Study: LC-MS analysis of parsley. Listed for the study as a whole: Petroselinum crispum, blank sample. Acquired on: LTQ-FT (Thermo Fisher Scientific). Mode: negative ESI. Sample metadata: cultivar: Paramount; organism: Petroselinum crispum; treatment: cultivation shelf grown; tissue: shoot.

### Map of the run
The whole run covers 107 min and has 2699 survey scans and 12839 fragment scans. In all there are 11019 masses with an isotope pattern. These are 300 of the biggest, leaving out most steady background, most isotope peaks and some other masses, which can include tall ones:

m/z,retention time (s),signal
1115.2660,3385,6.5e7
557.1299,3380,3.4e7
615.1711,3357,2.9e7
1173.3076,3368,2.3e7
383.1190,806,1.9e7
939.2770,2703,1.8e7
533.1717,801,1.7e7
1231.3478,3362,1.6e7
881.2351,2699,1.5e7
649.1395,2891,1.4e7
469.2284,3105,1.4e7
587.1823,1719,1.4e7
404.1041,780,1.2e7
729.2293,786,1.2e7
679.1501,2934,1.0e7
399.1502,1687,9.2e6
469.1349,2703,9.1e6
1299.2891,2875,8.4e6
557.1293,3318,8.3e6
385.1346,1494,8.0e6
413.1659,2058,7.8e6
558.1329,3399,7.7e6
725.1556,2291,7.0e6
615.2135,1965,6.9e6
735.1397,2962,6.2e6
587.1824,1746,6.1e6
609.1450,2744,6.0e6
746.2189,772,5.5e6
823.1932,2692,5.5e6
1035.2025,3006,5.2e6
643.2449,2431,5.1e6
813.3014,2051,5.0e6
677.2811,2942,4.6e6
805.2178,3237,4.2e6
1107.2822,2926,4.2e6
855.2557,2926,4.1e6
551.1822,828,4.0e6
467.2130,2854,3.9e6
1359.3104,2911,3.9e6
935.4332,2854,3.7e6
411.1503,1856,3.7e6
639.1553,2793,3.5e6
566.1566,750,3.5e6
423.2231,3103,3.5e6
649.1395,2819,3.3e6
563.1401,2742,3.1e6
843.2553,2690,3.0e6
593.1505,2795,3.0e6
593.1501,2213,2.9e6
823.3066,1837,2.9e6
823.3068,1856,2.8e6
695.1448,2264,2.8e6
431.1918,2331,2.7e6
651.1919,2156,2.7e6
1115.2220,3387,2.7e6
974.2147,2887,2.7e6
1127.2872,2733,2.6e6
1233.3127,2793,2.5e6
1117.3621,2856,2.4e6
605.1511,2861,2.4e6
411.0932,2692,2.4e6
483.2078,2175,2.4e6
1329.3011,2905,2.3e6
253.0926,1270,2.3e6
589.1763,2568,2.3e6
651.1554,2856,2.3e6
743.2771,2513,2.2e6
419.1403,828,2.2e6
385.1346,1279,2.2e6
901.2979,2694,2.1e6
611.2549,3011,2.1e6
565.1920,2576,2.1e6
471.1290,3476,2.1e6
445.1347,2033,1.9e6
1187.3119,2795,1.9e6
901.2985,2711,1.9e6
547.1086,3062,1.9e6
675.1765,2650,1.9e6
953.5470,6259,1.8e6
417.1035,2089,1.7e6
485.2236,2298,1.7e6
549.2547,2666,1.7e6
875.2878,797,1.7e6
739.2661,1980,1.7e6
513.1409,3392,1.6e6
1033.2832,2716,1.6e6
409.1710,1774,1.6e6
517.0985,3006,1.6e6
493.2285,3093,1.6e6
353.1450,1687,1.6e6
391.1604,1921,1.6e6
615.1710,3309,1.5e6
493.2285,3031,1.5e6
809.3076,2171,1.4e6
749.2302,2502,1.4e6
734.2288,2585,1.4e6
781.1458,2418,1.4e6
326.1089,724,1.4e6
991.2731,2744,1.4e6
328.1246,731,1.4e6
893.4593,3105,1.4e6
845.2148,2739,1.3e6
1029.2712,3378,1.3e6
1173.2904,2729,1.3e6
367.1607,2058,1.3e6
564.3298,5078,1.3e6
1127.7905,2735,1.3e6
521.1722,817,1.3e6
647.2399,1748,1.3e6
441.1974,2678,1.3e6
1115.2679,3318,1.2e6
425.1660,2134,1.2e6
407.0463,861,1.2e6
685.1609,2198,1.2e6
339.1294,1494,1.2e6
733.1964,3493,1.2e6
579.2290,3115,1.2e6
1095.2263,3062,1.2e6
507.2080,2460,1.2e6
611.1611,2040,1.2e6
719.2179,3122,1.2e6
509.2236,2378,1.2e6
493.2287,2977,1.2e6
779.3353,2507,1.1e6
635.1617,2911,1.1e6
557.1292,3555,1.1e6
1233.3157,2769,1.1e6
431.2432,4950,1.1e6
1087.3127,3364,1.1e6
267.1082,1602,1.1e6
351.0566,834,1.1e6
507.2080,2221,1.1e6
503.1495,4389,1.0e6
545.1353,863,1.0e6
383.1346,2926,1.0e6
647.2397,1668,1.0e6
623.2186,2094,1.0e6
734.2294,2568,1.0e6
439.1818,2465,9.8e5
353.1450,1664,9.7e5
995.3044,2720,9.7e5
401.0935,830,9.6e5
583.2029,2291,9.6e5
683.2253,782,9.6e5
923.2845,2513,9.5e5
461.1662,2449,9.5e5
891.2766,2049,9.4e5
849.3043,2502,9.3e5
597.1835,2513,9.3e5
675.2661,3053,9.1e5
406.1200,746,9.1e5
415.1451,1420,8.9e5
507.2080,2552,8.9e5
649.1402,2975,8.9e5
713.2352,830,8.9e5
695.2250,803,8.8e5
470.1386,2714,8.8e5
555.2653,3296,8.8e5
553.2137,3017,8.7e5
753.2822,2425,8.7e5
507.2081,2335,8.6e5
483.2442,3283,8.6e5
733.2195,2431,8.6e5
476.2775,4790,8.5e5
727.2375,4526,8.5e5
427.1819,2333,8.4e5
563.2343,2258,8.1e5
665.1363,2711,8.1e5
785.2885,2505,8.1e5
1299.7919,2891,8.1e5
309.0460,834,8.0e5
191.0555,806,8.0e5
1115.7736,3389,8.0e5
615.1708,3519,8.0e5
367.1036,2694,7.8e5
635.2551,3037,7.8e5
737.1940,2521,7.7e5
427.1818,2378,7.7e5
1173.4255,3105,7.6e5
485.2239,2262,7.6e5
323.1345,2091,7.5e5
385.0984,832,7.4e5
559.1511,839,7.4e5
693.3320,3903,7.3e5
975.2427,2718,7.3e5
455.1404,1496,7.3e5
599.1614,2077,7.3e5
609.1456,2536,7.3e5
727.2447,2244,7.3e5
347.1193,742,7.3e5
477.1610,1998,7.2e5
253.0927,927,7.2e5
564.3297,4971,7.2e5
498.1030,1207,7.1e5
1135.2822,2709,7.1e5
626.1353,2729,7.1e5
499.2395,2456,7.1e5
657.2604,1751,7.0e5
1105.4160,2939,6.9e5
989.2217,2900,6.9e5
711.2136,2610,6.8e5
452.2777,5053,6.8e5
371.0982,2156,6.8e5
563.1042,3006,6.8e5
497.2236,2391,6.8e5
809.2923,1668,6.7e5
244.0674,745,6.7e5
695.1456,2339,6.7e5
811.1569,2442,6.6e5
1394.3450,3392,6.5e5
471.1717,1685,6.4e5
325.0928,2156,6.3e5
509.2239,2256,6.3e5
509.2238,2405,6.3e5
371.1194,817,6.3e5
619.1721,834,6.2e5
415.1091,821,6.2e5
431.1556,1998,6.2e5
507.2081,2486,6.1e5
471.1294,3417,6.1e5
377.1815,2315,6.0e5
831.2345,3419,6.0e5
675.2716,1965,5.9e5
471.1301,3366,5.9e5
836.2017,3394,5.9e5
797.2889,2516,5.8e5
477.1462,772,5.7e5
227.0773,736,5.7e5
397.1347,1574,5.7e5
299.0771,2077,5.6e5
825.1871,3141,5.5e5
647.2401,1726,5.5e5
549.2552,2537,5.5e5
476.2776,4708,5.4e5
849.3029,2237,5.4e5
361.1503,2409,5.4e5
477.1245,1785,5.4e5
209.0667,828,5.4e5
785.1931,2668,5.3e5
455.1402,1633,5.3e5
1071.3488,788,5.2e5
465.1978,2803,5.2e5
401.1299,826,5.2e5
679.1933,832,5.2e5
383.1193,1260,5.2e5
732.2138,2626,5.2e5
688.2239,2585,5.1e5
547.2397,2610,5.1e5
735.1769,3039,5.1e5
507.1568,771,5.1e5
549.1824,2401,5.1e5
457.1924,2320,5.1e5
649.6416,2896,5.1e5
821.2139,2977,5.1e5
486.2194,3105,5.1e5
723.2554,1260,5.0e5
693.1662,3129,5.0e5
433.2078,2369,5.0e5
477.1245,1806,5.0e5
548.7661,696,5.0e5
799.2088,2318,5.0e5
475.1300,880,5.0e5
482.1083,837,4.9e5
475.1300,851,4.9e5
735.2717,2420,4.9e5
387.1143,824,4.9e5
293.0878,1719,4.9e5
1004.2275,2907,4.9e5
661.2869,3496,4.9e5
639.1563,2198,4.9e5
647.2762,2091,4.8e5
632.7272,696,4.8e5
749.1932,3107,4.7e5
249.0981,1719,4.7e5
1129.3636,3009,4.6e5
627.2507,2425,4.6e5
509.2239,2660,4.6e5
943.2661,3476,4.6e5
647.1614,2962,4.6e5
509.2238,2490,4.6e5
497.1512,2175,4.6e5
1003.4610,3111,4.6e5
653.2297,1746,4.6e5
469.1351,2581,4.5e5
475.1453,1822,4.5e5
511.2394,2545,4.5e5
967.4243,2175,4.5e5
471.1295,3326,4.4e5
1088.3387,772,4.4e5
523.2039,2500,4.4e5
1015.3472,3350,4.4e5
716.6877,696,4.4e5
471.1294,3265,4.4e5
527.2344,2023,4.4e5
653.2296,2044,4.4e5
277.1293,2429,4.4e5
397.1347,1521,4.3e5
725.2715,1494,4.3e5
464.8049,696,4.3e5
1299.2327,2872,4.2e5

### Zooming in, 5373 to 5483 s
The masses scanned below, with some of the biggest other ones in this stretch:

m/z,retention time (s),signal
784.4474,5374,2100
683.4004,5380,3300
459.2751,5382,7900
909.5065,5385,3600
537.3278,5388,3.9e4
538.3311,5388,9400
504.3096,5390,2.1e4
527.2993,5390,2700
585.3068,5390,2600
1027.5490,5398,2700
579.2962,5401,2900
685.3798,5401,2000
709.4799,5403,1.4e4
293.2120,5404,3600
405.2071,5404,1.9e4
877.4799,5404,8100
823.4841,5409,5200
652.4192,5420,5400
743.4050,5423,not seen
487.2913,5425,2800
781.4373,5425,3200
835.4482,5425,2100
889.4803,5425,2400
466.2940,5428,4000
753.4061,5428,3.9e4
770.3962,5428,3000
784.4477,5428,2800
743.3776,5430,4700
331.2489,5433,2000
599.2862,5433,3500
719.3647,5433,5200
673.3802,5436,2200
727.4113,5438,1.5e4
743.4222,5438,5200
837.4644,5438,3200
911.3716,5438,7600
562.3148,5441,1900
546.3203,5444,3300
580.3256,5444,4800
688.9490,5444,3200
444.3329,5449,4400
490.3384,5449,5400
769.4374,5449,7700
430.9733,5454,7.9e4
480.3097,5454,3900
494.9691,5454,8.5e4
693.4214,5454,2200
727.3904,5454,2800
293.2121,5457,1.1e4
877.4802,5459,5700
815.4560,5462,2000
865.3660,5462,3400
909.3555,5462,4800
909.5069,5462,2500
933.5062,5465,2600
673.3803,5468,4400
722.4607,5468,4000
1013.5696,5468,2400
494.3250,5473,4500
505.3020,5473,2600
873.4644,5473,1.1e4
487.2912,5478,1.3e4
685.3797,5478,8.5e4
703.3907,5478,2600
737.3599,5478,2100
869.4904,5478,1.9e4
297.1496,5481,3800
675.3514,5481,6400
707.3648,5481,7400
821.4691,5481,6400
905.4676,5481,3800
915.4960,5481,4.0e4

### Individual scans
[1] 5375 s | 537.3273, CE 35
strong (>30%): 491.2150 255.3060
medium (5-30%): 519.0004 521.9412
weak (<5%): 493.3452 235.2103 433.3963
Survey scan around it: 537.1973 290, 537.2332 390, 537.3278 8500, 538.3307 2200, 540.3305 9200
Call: Tentative composition C26H49O11-. This scan alone may not settle the call. Some main peaks are unassigned, so the spectrum may be mixed.

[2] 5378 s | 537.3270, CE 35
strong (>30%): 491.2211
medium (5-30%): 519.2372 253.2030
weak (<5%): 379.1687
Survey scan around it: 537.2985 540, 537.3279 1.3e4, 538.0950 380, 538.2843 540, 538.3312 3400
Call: Tentative composition C26H49O11-. This scan alone may not settle the call. Some main peaks are unassigned, so the spectrum may be mixed.

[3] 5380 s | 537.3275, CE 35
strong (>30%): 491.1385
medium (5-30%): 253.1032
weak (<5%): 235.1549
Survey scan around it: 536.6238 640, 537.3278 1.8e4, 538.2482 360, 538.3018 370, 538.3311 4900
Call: Tentative composition C26H49O11-. This scan alone may not settle the call. Some main peaks are unassigned, so the spectrum may be mixed.

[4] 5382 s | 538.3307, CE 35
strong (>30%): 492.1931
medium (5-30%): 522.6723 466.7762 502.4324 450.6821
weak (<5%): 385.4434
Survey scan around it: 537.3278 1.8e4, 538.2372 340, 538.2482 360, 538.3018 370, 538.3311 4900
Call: Tentative composition C26H49O11-. The selected precursor is its M+1 isotope peak.

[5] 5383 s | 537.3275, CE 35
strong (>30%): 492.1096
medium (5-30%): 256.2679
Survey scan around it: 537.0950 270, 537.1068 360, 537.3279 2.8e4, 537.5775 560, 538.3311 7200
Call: Tentative composition C26H49O11-. This scan alone may not settle the call. Some main peaks are unassigned, so the spectrum may be mixed.

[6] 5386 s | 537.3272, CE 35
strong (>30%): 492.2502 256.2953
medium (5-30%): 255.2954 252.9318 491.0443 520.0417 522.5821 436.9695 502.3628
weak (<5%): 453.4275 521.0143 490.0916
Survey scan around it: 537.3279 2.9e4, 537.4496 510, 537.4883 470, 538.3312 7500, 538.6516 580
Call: Tentative composition C26H49O11-. This scan alone may not settle the call. Some main peaks are unassigned, so the spectrum may be mixed.

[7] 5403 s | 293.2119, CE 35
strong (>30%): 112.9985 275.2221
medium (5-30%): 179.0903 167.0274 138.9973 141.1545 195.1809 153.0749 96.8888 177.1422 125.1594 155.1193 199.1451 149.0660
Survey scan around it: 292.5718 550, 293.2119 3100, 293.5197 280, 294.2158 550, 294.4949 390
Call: Tentative composition C18H29O3-. This scan alone may not settle the call. Some main peaks are unassigned, so the spectrum may be mixed.

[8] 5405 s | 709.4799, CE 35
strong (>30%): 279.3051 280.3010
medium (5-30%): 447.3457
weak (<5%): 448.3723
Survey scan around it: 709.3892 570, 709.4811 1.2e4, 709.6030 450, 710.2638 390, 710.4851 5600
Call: Tentative formulas, best first: C42H65N2O7-, score 0.44.

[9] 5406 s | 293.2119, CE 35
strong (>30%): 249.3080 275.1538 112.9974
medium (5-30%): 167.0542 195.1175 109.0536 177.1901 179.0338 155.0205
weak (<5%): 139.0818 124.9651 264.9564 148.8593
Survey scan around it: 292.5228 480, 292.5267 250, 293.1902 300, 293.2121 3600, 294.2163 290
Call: Tentative composition C18H29O3-. This scan alone may not settle the call. Some main peaks are unassigned, so the spectrum may be mixed.

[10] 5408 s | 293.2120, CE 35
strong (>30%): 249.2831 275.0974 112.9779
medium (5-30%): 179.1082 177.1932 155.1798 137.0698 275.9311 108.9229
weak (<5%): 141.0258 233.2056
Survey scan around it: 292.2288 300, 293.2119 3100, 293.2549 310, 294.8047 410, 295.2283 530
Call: Tentative composition C18H29O3-. Some main peaks are unassigned, so the spectrum may be mixed.

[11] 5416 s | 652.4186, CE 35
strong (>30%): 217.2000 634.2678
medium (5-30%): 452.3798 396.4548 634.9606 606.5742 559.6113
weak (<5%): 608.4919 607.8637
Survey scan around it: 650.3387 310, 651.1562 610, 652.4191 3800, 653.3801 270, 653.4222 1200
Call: Tentative composition C32H63NO10P-. This scan alone may not settle the call. Some main peaks are unassigned, so the spectrum may be mixed.

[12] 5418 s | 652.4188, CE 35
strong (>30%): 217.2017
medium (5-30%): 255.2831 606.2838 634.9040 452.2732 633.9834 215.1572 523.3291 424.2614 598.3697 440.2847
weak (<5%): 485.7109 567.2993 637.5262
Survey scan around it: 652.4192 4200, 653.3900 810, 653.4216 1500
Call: Tentative composition C32H63NO10P-. This scan alone may not settle the call. Some main peaks are unassigned, so the spectrum may be mixed.

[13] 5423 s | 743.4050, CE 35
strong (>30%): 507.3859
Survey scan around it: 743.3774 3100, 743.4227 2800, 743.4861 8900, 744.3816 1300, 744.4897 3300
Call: Tentative formulas, best first: C45H60O7P-, score 0.12.

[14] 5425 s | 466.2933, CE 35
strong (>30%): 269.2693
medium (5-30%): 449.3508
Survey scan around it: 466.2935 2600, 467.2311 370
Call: Tentative composition C22H45NO7P-.

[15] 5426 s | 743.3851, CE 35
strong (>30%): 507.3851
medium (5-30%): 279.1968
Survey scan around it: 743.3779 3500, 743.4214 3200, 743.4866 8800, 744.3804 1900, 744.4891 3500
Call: Tentative formulas, best first: C37H59O15-, score 0.70. Top candidate: [M-H]- of C37H60O15. If C37H59O15-: assigned ions: 507.3851 C34H51O3-, 279.1968 C17H27O3-. The spectrum may be mixed.

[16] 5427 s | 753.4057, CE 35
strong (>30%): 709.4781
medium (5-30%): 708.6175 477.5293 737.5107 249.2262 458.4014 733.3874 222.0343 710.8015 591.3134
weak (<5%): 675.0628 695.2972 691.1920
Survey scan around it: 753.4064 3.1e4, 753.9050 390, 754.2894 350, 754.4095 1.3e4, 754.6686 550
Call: Tentative composition C39H61O14-. Some main peaks are unassigned, so the spectrum may be mixed.

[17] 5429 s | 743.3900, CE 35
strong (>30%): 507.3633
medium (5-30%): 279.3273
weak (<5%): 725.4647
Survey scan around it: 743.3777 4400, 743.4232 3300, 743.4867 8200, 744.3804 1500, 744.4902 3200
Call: Appears at about the same time as scan 16, and together they fit one molecule, C38H60O12, as [M+HCOO]- there and [M+Cl]- here. Without that clue: Tentative formulas, best first: C43H55N2O9-, score 0.12.

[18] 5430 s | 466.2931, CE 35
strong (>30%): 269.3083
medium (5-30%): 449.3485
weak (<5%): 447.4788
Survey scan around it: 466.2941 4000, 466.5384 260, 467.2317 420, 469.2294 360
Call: A weak lead: LPC 14:0, C22H46NO7P, [M-H]-. (p = 0.65)

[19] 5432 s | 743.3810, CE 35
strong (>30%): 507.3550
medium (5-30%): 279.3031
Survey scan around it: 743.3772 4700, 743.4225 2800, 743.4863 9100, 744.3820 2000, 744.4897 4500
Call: Comes out with scan 16, and together they fit one molecule, C38H60O12, as [M+HCOO]- there and [M+Cl]- here. Without that clue: Tentative formulas, best first: C45H51N4O6-, score 0.08. The spectrum may be mixed.

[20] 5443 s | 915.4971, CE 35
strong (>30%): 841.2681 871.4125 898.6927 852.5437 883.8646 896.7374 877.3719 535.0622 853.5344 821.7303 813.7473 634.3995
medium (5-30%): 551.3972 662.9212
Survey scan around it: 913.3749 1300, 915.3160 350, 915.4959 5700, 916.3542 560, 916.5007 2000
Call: Tentative composition C46H75O18-. Another ion of the same compound would help confirm this. Some main peaks are unassigned, so the spectrum may be mixed.

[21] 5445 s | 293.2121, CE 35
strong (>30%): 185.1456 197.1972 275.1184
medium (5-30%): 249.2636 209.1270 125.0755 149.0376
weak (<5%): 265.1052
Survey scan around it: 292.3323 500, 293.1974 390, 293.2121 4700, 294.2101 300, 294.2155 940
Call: Ion formula C18H29O3-; adduct and structure open. This scan alone may not settle the call. Some main peaks are unassigned, so the spectrum may be mixed.

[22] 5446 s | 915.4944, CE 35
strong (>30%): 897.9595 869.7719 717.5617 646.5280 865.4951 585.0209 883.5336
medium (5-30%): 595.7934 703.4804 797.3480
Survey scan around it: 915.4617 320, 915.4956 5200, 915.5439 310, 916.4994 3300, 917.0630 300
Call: Tentative composition C46H75O18-. Another ion of the same compound would help confirm this. Some main peaks are unassigned, so the spectrum may be mixed.

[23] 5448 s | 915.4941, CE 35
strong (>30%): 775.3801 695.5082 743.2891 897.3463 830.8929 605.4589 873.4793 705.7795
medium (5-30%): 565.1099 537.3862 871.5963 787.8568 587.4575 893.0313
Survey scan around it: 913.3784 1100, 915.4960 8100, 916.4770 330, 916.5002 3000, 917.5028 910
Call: Tentative composition C46H75O18-. Another ion of the same compound would help confirm this.

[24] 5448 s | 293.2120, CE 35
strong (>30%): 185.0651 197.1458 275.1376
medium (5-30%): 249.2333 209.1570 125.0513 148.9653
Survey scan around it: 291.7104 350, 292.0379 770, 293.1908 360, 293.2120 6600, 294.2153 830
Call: Ion formula C18H29O3-; adduct and structure open. This scan alone may not settle the call. Some main peaks are unassigned, so the spectrum may be mixed.

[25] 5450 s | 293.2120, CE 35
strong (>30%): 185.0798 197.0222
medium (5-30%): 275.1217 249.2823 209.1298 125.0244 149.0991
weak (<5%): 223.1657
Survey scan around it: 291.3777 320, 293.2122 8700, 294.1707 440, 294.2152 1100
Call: Ion formula C18H29O3-; adduct and structure open. This scan alone may not settle the call. Some main peaks are unassigned, so the spectrum may be mixed.

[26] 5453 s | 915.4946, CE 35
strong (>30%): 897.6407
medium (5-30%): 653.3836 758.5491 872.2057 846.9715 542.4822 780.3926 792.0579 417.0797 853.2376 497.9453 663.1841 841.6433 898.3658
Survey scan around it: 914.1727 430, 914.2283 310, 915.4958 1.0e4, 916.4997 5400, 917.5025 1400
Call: Tentative composition C46H75O18-. Another ion of the same compound would help confirm this. Some main peaks are unassigned, so the spectrum may be mixed.

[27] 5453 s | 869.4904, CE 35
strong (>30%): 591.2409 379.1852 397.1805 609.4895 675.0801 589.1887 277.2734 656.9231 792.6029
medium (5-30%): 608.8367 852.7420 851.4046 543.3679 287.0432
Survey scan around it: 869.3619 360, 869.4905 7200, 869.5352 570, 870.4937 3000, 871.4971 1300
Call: Comes out with scan 20, and the two masses fit one molecule, C45H74O16, as [M+HCOO]- there and [M-H]- here. That would make the ion C45H73O16-.

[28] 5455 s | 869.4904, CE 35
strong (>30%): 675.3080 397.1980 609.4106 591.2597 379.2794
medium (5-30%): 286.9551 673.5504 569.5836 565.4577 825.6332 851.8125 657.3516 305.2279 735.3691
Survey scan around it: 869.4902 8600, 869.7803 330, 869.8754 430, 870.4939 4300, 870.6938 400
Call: Appears at about the same time as scan 20, and the two masses fit one molecule, C45H74O16, as [M+HCOO]- there and [M-H]- here. The ion is then C45H73O16-.

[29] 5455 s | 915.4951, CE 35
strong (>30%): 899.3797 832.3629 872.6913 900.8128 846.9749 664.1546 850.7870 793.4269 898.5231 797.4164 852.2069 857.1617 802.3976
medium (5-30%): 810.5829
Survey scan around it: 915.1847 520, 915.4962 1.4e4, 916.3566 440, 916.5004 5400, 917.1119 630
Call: Tentative composition C46H75O18-. Another ion of the same compound would help confirm this. Some main peaks are unassigned, so the spectrum may be mixed.

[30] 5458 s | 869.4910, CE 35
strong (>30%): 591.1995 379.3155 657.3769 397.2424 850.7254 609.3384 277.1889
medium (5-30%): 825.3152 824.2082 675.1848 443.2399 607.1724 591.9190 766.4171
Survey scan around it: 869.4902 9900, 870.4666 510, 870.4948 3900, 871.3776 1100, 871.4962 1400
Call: This mass peaks at the same time as that of scan 20, and together they fit one molecule, C45H74O16, as [M+HCOO]- there and [M-H]- here. So this ion is probably C45H73O16-.

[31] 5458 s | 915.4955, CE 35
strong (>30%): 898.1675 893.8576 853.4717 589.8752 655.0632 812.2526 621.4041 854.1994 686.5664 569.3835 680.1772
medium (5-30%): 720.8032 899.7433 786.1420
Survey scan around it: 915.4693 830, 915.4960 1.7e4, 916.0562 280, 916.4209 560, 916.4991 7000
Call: Tentative composition C46H75O18-. Another ion of the same compound would help confirm this. Some main peaks are unassigned, so the spectrum may be mixed.

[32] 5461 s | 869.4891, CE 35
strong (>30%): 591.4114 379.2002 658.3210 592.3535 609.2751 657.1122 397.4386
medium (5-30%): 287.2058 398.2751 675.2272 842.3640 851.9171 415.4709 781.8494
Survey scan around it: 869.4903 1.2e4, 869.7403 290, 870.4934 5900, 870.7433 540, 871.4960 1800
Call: This mass peaks at the same time as that of scan 20, and together they fit one molecule, C45H74O16, as [M+HCOO]- there and [M-H]- here. So this ion is probably C45H73O16-.

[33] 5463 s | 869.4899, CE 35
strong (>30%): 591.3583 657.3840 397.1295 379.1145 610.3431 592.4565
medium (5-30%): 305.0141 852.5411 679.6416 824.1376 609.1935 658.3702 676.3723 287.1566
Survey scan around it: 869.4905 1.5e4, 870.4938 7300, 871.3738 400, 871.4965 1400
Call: This mass peaks at the same time as that of scan 20, and together they fit one molecule, C45H74O16, as [M+HCOO]- there and [M-H]- here. That would make the ion C45H73O16-.
Annotated peaks: 305.0141 = C10H9O11- | 379.1145 = C29H15O- | 397.1295 = C22H21O7- | 591.3583 = C26H55O14- | 657.3840 = C34H57O12- | 658.3702 = C37H54O10-•

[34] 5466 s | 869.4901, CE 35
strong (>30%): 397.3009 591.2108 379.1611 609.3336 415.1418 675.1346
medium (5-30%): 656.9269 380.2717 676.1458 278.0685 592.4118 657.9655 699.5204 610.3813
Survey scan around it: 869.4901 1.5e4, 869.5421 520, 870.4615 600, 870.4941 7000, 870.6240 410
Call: This mass peaks at the same time as that of scan 20, and together they fit one molecule, C45H74O16, as [M+HCOO]- there and [M-H]- here. That would make the ion C45H73O16-.

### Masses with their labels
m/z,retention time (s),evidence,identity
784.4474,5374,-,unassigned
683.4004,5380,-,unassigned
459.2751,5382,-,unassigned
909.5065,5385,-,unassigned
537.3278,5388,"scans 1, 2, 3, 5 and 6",tentatively C26H49O11- (the spectrum may be mixed)
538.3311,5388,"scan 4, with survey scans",probably an isotope peak of 537.3278
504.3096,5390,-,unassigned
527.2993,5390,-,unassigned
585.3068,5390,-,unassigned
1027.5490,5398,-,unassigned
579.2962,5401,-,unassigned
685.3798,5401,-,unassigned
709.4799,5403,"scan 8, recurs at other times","unassigned (perhaps background, or a peak's tail)"
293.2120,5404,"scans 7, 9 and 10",tentatively C18H29O3- (the spectrum may be mixed)
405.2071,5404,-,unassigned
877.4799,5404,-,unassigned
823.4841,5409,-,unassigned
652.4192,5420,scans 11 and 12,tentatively C32H63NO10P- (the spectrum may be mixed)
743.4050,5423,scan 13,unassigned
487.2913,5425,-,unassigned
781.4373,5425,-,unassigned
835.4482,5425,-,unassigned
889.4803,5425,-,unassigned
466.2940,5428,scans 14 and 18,"tentatively LPC 14:0, C22H46NO7P [M-H]-"
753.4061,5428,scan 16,"tentatively C39H61O14- (the spectrum may be mixed), which with 743.3776 and 770.3962 fits [M+HCOO]- of C38H60O12"
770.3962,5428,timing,probably [M+NO3]- of the molecule that gives 753.4061 (tentatively C38H60O12)
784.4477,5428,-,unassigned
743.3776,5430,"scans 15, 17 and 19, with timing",probably [M+Cl]- of the molecule that gives 753.4061 (tentatively C38H60O12)
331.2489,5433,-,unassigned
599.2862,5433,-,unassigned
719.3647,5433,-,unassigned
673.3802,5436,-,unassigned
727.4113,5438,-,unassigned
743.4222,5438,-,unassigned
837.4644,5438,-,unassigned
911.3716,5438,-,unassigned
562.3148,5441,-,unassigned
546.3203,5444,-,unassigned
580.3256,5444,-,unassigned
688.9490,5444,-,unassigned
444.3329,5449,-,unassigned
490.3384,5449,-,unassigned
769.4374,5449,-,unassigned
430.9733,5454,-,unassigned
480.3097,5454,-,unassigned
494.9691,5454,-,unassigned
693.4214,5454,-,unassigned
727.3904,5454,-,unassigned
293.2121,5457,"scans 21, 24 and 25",probably C18H29O3- (the spectrum may be mixed)
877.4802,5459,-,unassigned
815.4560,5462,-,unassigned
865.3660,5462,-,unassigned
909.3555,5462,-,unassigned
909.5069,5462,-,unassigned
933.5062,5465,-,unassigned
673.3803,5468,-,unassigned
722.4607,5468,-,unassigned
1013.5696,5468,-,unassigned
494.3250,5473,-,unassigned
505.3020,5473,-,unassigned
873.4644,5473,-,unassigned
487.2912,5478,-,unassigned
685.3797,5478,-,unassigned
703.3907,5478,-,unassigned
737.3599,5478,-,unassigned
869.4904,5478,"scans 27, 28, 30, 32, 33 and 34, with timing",probably [M-H]- of the molecule that gives 915.4960 (tentatively C45H74O16)
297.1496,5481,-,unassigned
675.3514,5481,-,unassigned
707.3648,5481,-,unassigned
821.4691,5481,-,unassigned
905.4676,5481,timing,probably [M+Cl]- of the molecule that gives 915.4960 (tentatively C45H74O16)
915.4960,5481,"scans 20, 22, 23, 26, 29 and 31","tentatively C46H75O18- (the spectrum may be mixed), which with 869.4904 and 905.4676 fits [M+HCOO]- of C45H74O16"

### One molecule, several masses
- At 5428 s, 3 masses probably come from one molecule, C38H60O12: 753.4061 [M+HCOO]-, 743.3776 [M+Cl]- and 770.3962 [M+NO3]-.
- At 5481 s, 3 masses probably come from one molecule, C45H74O16: 915.4960 [M+HCOO]-, 869.4904 [M-H]- and 905.4676 [M+Cl]-.